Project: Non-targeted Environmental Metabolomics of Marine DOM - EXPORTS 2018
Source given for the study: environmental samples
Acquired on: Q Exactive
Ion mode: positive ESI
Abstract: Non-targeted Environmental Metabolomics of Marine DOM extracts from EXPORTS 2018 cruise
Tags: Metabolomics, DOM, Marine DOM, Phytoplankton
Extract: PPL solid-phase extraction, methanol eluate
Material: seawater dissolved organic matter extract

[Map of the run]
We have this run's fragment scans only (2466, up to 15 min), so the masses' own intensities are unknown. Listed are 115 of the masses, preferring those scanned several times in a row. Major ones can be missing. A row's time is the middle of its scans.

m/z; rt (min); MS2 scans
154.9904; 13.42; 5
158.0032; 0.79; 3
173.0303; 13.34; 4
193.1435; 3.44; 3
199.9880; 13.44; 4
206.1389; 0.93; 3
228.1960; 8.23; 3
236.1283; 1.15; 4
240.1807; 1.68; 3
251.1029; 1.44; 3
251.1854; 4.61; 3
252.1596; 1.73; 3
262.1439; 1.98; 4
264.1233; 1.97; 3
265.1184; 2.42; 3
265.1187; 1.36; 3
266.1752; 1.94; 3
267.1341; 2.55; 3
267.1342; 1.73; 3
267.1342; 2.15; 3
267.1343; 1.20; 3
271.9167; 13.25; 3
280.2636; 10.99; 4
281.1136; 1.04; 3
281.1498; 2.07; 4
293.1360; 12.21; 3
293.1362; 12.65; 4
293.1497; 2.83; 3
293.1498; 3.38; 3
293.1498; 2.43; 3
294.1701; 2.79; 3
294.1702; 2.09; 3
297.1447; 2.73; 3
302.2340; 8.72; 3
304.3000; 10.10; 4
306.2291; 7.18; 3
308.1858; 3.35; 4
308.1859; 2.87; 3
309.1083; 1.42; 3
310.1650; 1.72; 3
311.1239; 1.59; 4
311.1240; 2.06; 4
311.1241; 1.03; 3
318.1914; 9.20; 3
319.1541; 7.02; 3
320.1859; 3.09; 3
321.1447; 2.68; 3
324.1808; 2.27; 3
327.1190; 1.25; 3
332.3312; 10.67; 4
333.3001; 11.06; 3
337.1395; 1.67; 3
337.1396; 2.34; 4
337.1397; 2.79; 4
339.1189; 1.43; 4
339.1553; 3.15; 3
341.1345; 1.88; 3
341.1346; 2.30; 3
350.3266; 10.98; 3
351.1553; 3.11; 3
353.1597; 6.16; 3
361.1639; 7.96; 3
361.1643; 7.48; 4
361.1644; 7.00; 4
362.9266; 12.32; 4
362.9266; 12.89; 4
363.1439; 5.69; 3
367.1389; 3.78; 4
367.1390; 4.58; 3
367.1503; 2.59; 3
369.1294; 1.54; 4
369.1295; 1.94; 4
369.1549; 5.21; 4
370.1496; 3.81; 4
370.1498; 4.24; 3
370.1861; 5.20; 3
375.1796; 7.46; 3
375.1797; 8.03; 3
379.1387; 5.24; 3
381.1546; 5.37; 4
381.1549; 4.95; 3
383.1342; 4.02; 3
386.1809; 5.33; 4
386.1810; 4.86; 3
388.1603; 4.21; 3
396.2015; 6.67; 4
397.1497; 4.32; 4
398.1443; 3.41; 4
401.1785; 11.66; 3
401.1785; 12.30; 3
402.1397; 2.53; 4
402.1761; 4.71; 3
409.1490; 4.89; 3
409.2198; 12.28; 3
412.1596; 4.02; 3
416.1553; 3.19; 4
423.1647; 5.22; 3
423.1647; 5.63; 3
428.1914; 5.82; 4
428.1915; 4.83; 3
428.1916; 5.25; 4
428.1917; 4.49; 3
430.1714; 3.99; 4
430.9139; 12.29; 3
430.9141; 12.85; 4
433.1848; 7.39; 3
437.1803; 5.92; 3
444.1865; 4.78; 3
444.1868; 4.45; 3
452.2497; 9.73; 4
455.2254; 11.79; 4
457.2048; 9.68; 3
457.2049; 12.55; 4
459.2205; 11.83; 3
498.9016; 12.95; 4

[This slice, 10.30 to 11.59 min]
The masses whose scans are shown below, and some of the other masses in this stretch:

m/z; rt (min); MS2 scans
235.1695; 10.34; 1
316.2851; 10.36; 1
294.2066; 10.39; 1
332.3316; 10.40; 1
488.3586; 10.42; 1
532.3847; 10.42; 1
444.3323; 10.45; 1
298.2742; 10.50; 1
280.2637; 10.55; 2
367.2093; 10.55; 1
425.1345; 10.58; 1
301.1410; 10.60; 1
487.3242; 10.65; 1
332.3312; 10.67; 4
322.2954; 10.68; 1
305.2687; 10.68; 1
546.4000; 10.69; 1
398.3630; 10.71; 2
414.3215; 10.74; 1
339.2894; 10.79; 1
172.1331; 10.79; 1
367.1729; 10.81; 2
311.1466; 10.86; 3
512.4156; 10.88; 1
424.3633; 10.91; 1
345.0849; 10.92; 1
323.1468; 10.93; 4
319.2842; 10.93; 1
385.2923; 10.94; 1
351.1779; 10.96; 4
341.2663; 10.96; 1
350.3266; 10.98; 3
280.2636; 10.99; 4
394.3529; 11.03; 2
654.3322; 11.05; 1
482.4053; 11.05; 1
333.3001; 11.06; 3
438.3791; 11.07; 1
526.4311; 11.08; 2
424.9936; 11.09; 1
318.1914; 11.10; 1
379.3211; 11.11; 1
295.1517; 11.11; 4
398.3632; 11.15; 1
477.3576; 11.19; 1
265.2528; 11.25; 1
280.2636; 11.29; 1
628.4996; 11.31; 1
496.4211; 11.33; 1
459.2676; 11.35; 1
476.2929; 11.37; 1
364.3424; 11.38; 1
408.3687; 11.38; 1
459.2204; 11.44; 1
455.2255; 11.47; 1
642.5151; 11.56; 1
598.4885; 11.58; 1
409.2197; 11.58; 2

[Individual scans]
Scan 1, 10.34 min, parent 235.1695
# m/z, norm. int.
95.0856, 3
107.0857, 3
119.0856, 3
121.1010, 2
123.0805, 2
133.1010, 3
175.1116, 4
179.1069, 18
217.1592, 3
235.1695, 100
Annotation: Ion C15H23O2+, likely [M+H]+ of C15H22O2; structure open. Estimated probability 0.84.
Peak assignments: 95.0856 C7H11+ | 107.0857 C8H11+ | 119.0856 C9H11+ | 121.1010 C9H13+ | 123.0805 C8H11O+ | 133.1010 C10H13+ | 175.1116 C12H15O+ loss of C3H8O | 179.1069 C11H15O2+ loss of C4H8 | 217.1592 C15H21O+ loss of H2O | 235.1695 C15H23O2+ precursor

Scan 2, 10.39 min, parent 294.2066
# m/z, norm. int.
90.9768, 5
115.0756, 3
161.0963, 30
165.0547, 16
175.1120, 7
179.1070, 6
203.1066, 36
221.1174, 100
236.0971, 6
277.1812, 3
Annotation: The ion is C17H28NO3+. Estimated probability 1.00.
Peak assignments: 161.0963 C11H13O+ | 165.0547 C9H9O3+ | 175.1120 C12H15O+ | 179.1070 C11H15O2+ | 221.1174 C13H17O3+ loss of C4H11N

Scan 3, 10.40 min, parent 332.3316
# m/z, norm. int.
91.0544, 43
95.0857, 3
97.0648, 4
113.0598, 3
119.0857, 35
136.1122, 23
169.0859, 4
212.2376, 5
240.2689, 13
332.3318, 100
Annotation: The ion is C23H42N+. Estimated probability 1.00.
Peak assignments: 91.0544 C7H7+ | 95.0857 C7H11+ | 119.0857 C9H11+ | 136.1122 C9H14N+ | 212.2376 C14H30N+ | 240.2689 C16H34N+ loss of C7H8 | 332.3318 C23H42N+ precursor

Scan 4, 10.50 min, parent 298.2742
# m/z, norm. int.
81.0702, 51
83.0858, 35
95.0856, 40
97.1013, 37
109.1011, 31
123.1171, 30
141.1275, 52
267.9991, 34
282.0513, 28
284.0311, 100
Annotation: Best ion formula, uncertain: C18H36NO2+. Estimated probability 0.89.
Peak assignments: 81.0702 C6H9+ | 83.0858 C6H11+ | 95.0856 C7H11+ | 97.1013 C7H13+ | 109.1011 C8H13+ | 123.1171 C9H15+ | 141.1275 C9H17O+

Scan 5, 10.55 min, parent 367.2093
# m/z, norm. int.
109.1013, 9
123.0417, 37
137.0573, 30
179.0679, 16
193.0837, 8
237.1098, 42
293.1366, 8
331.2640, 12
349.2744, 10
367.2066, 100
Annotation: Fragments with one fitting formula: 109.1013 C8H13+. Candidate ion formulas, none certain: C18H32NaO6+ 0.12.

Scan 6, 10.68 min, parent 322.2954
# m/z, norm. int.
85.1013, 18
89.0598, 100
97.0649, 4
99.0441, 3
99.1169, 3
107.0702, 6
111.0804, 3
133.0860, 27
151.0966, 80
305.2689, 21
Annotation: [M+NH4]+ of C17H36O4; a weak lead is 2-[2-(2-undecoxyethoxy)ethoxy]ethanol, CCCCCCCCCCCOCCOCCOCCO or something close to it. Estimated probability 0.69. Class: Organooxygen compounds.
Peak assignments: 85.1013 C6H13+ | 97.0649 C6H9O+ | 107.0702 C4H11O3+ | 151.0966 C6H15O4+ | 305.2689 C17H37O4+ loss of NH3

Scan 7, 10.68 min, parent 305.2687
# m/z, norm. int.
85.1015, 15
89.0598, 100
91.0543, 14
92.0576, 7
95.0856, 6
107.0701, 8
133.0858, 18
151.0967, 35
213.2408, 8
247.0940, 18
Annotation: Elutes with scan 6, and together they fit one molecule, C17H36O4, as [M+NH4]+ there and [M+H]+ here. That would make the ion C17H37O4+.
Peak assignments: 85.1015 C6H13+ | 91.0543 C7H7+ | 95.0856 C7H11+ | 107.0701 C4H11O3+ | 151.0967 C6H15O4+
Possible structures for C17H36O4 [M+H]+ (probability): 2-[2-(2-undecoxyethoxy)ethoxy]ethanol, CCCCCCCCCCCOCCOCCOCCO (0.47) | none of these (0.53)

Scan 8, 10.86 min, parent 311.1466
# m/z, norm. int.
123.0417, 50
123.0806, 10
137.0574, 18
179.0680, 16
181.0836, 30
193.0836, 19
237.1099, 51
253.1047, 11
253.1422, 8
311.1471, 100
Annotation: Ion C14H24NaO6+, likely [M+Na]+ of C14H24O6; structure open. Estimated probability 0.87.
Peak assignments: 123.0417 C5H8NaO2+ | 123.0806 C8H11O+ | 137.0574 C6H10NaO2+ | 179.0680 C8H12NaO3+ | 181.0836 C8H14NaO3+ | 193.0836 C9H14NaO3+ | 237.1099 C11H18NaO4+ loss of C3H6O2 | 253.1047 C11H18NaO5+ loss of C3H6O | 253.1422 C12H22NaO4+ loss of C2H2O2 | 311.1471 C14H24NaO6+ precursor

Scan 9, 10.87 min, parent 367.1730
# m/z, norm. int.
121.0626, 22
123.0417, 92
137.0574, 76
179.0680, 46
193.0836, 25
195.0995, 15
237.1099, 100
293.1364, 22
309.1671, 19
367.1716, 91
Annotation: Best ion formula, uncertain: C17H28NaO7+. Estimated probability 0.76.
Peak assignments: 121.0626 C6H10NaO+ | 123.0417 C5H8NaO2+ | 137.0574 C6H10NaO2+ | 179.0680 C8H12NaO3+ | 193.0836 C9H14NaO3+ | 195.0995 C9H16NaO3+ | 237.1099 C11H18NaO4+ | 293.1364 C14H22NaO5+ loss of C3H6O2 | 309.1671 C15H26NaO5+ loss of C2H2O2 | 367.1716 C17H28NaO7+ precursor

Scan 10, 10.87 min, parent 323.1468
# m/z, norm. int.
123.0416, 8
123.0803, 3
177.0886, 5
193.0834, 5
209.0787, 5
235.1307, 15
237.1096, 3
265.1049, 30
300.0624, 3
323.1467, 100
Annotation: Ion C15H24NaO6+, likely [M+Na]+ of C15H24O6; structure open. Estimated probability 0.87.
Peak assignments: 123.0416 C5H8NaO2+ | 123.0803 C8H11O+ | 177.0886 C9H14NaO2+ | 193.0834 C9H14NaO3+ | 209.0787 C9H14NaO4+ | 235.1307 C12H20NaO3+ loss of C3H4O3 | 237.1096 C11H18NaO4+ loss of C4H6O2 | 265.1049 C12H18NaO5+ loss of C3H6O | 323.1467 C15H24NaO6+ precursor

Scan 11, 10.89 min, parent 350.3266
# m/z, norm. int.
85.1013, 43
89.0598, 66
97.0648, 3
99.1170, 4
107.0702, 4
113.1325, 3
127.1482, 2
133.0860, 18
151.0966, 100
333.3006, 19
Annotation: [M+NH4]+ of C19H40O4; a weak lead is 2-[2-(2-tridecoxyethoxy)ethoxy]ethanol, CCCCCCCCCCCCCOCCOCCOCCO or something close to it. Estimated probability 0.57.
Peak assignments: 85.1013 C6H13+ | 99.1170 C7H15+ | 151.0966 C6H15O4+ | 333.3006 C19H41O4+ loss of NH3

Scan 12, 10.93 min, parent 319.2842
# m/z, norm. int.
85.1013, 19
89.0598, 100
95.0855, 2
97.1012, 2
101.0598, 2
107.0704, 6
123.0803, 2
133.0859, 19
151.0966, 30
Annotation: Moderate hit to Triethylene Glycol Monododecyl Ether, CCCCCCCCCCCCOCCOCCOCCO; C18H38O4 as [M+H]+. The formula is firmer than the structure. Branching and double-bond position are not determined by this spectrum.
Peak assignments: 85.1013 C6H13+ | 97.1012 C7H13+ | 107.0704 C4H11O3+ | 151.0966 C6H15O4+

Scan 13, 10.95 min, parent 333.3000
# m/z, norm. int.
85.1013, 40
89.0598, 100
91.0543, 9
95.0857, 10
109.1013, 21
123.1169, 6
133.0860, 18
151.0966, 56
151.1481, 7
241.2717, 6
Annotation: Comes out with scan 11, and together they fit one molecule, C19H40O4, as [M+NH4]+ there and [M+H]+ here. That would make the ion C19H41O4+.
Peak assignments: 85.1013 C6H13+ | 91.0543 C7H7+ | 95.0857 C7H11+ | 109.1013 C8H13+ | 123.1169 C9H15+ | 151.0966 C6H15O4+ | 151.1481 C11H19+

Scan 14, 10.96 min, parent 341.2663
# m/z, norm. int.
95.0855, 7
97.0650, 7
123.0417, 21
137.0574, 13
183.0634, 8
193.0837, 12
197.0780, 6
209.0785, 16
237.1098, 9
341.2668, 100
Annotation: Elutes with scan 12, and the two masses fit one molecule, C18H38O4, as [M+H]+ there and [M+Na]+ here. The ion is then C18H38NaO4+.
Peak assignments: 95.0855 C7H11+ | 97.0650 C6H9O+ | 341.2668 C18H38NaO4+ precursor

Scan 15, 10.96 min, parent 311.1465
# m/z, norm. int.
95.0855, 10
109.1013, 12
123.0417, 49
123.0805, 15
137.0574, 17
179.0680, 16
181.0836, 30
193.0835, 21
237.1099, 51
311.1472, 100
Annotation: Ion C14H24NaO6+, likely [M+Na]+ of C14H24O6; structure open. Estimated probability 0.86.
Peak assignments: 95.0855 C7H11+ | 109.1013 C8H13+ | 123.0417 C5H8NaO2+ | 123.0805 C8H11O+ | 137.0574 C6H10NaO2+ | 179.0680 C8H12NaO3+ | 181.0836 C8H14NaO3+ | 193.0835 C9H14NaO3+ | 237.1099 C11H18NaO4+ loss of C3H6O2 | 311.1472 C14H24NaO6+ precursor

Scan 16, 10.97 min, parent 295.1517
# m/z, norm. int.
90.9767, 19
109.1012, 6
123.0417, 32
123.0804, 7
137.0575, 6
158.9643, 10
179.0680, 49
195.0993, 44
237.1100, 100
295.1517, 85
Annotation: Best ion formula, uncertain: C14H24NaO5+. Estimated probability 0.58.
Peak assignments: 109.1012 C8H13+ | 123.0417 C5H8NaO2+ | 123.0804 C8H11O+ | 137.0575 C6H10NaO2+ | 179.0680 C8H12NaO3+ | 195.0993 C9H16NaO3+ | 237.1100 C11H18NaO4+ loss of C3H6O | 295.1517 C14H24NaO5+ precursor

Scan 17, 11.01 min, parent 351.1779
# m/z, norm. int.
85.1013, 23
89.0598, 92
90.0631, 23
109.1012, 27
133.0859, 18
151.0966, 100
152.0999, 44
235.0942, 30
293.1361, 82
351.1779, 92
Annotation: Ion C17H28NaO6+, likely [M+Na]+ of C17H28O6; structure open. Estimated probability 0.72.
Peak assignments: 85.1013 C6H13+ | 89.0598 C4H9O2+ | 109.1012 C8H13+ | 133.0859 C6H13O3+ | 151.0966 C6H15O4+ | 235.0942 C11H16NaO4+ | 293.1361 C14H22NaO5+ loss of C3H6O | 351.1779 C17H28NaO6+ precursor

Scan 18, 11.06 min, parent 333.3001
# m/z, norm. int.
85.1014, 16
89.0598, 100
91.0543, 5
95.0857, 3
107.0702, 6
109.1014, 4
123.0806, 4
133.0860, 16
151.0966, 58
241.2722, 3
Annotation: Appears at about the same time as scan 11, and together they fit one molecule, C19H40O4, as [M+NH4]+ there and [M+H]+ here. [M+H]+ of C19H40O4; a weak lead is 2-[2-(2-tridecoxyethoxy)ethoxy]ethanol, CCCCCCCCCCCCCOCCOCCOCCO or something close to it. Estimated probability 0.60. Class: Organooxygen compounds.
Peak assignments: 85.1014 C6H13+ | 91.0543 C7H7+ | 107.0702 C4H11O3+ | 109.1014 C8H13+ | 151.0966 C6H15O4+

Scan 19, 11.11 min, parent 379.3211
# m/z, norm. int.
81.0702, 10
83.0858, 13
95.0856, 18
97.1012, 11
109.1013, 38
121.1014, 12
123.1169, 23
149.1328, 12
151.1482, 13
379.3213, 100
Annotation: Best ion formula, uncertain: C24H43O3+. Estimated probability 0.82.
Peak assignments: 81.0702 C6H9+ | 83.0858 C6H11+ | 95.0856 C7H11+ | 97.1012 C7H13+ | 109.1013 C8H13+ | 121.1014 C9H13+ | 123.1169 C9H15+ | 149.1328 C11H17+ | 151.1482 C11H19+ | 379.3213 C24H43O3+ precursor

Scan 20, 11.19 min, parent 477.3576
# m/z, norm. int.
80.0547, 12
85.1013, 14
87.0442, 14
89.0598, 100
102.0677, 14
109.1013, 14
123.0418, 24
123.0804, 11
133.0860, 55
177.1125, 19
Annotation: Fragments with one fitting formula: 133.0860 C6H13O3+, 123.0804 C8H11O+, 109.1013 C8H13+, 89.0598 C4H9O2+, 87.0442 C4H7O2+, 85.1013 C6H13+. Commonly read as 133.0860 (polyethylene glycol unit), 89.0598 (polyethylene glycol unit), though other structures fit.

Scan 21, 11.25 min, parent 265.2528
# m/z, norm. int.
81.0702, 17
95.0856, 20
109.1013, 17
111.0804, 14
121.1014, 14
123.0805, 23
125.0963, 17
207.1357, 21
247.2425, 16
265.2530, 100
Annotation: The ion is C18H33O+. Estimated probability 1.00.
Peak assignments: 81.0702 C6H9+ | 95.0856 C7H11+ | 109.1013 C8H13+ | 111.0804 C7H11O+ | 121.1014 C9H13+ | 123.0805 C8H11O+ | 125.0963 C8H13O+ | 247.2425 C18H31+ loss of H2O | 265.2530 C18H33O+ precursor

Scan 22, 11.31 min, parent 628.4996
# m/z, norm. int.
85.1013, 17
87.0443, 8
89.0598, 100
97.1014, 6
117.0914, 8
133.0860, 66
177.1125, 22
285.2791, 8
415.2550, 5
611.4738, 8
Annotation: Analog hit: Polidocanol | CCCCCCCCCCCCOCCOCCOCCOCCOCCOCCOCCOCCOCCO | [M+NH4]+ | delta +28.0313 | +C2H4. That gives C32H66O10 ([M+NH4]+). Suggests C2H4 more (chain two carbons longer, or two methyls). Treat the relationship as a lead only.
Peak assignments: 85.1013 C6H13+ | 87.0443 C4H7O2+ | 89.0598 C4H9O2+ | 97.1014 C7H13+ | 117.0914 C6H13O2+ | 133.0860 C6H13O3+ | 177.1125 C8H17O4+ | 285.2791 C18H37O2+ | 415.2550 C18H39O10+ | 611.4738 C32H67O10+ loss of NH3

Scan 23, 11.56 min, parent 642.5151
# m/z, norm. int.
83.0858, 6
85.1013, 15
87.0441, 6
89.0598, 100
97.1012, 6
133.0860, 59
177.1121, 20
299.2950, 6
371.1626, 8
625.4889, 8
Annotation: [M+NH4]+ of C33H68O10; a weak lead is CCCCCCCCCCCCCCCOCCOCCOCCOCCOCCOCCOCCOCCOCCO or something close to it. Estimated probability 0.50. Class: Organooxygen compounds.
Peak assignments: 83.0858 C6H11+ | 85.1013 C6H13+ | 87.0441 C4H7O2+ | 89.0598 C4H9O2+ | 97.1012 C7H13+ | 133.0860 C6H13O3+ | 177.1121 C8H17O4+ | 299.2950 C19H39O2+ | 625.4889 C33H69O10+ loss of NH3

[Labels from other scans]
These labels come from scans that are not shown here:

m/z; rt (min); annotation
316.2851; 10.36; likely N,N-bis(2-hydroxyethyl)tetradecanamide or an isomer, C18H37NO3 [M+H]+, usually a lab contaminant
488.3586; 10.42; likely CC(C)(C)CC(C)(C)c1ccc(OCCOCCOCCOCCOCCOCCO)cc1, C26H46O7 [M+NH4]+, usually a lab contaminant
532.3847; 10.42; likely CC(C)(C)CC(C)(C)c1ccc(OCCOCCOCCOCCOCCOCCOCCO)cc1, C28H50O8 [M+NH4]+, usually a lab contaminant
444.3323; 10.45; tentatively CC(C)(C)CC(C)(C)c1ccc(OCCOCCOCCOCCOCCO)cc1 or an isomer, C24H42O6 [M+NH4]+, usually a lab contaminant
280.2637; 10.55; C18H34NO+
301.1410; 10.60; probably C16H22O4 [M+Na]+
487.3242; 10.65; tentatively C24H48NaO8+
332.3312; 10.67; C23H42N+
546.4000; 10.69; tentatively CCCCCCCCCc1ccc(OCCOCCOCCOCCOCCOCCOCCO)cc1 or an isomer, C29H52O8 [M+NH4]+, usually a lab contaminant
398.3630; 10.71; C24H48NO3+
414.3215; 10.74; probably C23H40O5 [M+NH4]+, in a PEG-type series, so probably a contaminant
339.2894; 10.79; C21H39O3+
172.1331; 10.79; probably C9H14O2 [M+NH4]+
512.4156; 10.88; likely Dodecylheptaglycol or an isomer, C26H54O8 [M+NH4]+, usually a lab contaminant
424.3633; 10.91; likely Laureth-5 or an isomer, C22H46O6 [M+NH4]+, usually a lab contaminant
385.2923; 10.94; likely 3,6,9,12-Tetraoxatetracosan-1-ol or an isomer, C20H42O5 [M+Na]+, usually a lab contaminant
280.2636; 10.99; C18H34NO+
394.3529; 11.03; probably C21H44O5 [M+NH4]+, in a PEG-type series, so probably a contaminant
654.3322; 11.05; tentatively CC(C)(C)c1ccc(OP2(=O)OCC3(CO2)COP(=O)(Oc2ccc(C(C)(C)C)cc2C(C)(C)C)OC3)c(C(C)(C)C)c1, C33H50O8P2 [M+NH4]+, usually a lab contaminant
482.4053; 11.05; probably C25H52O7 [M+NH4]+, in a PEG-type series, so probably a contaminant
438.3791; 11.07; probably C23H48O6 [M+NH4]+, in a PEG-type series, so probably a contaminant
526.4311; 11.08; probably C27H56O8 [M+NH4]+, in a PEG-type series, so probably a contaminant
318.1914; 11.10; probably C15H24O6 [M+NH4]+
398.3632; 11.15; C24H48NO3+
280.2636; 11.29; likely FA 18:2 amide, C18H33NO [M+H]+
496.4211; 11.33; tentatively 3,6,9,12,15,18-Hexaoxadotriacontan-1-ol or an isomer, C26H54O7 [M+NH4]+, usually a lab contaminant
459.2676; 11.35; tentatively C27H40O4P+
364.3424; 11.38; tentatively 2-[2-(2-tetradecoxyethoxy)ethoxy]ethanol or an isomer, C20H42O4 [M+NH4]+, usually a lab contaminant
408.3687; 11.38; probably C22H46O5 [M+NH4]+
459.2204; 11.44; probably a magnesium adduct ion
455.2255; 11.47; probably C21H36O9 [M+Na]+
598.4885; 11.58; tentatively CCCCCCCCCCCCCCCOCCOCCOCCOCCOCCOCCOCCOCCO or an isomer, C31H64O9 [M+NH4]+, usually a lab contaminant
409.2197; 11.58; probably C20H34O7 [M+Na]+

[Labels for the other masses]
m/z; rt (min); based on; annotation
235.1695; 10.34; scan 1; probably C15H22O2 [M+H]+
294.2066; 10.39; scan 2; C17H28NO3+
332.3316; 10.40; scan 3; C23H42N+
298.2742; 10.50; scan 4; tentatively C18H36NO2+
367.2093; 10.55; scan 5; not assigned
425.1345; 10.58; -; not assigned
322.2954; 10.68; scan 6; tentatively 2-[2-(2-undecoxyethoxy)ethoxy]ethanol or an isomer, C17H36O4 [M+NH4]+, usually a lab contaminant
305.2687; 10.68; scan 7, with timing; probably [M+H]+ of the molecule that gives 322.2954 (tentatively 2-[2-(2-undecoxyethoxy)ethoxy]ethanol or an isomer), usually a lab contaminant
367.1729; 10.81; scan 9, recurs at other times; tentatively C17H28NaO7+ (perhaps background, or a peak's tail)
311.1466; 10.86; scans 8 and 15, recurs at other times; probably C14H24O6 [M+Na]+ (perhaps background, or a peak's tail)
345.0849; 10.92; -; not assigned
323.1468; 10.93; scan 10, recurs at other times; probably C15H24O6 [M+Na]+ (perhaps background, or a peak's tail)
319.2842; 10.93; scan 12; tentatively Triethylene Glycol Monododecyl Ether or an isomer, C18H38O4 [M+H]+, usually a lab contaminant
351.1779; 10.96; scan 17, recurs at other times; probably C17H28O6 [M+Na]+ (perhaps background, or a peak's tail)
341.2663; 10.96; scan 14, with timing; probably [M+Na]+ of the molecule that gives 319.2842 (tentatively Triethylene Glycol Monododecyl Ether or an isomer), usually a lab contaminant
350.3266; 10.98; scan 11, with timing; probably [M+NH4]+ of the molecule that gives 333.3001 (tentatively 2-[2-(2-tridecoxyethoxy)ethoxy]ethanol or an isomer), usually a lab contaminant
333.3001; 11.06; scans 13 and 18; tentatively 2-[2-(2-tridecoxyethoxy)ethoxy]ethanol or an isomer, C19H40O4 [M+H]+, usually a lab contaminant
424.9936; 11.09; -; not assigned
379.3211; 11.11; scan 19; tentatively C24H43O3+
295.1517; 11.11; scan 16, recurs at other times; tentatively C14H24NaO5+ (perhaps background, or a peak's tail)
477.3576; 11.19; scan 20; not assigned
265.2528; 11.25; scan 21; C18H33O+
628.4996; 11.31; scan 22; probably C32H66O10 [M+NH4]+
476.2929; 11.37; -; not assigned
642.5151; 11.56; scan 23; tentatively CCCCCCCCCCCCCCCOCCOCCOCCOCCOCCOCCOCCOCCOCCO or an isomer, C33H68O10 [M+NH4]+, usually a lab contaminant

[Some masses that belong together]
- At 10.68 min, 2 masses probably come from one molecule, tentatively 2-[2-(2-undecoxyethoxy)ethoxy]ethanol or an isomer (C17H36O4), usually a lab contaminant: 322.2954 [M+NH4]+ and 305.2687 [M+H]+.
- At 10.93 min, 2 masses probably come from one molecule, tentatively Triethylene Glycol Monododecyl Ether or an isomer (C18H38O4), usually a lab contaminant: 319.2842 [M+H]+ and 341.2663 [M+Na]+.
- At 11.06 min, 2 masses probably come from one molecule, tentatively 2-[2-(2-tridecoxyethoxy)ethoxy]ethanol or an isomer (C19H40O4), usually a lab contaminant: 333.3001 [M+H]+ and 350.3266 [M+NH4]+.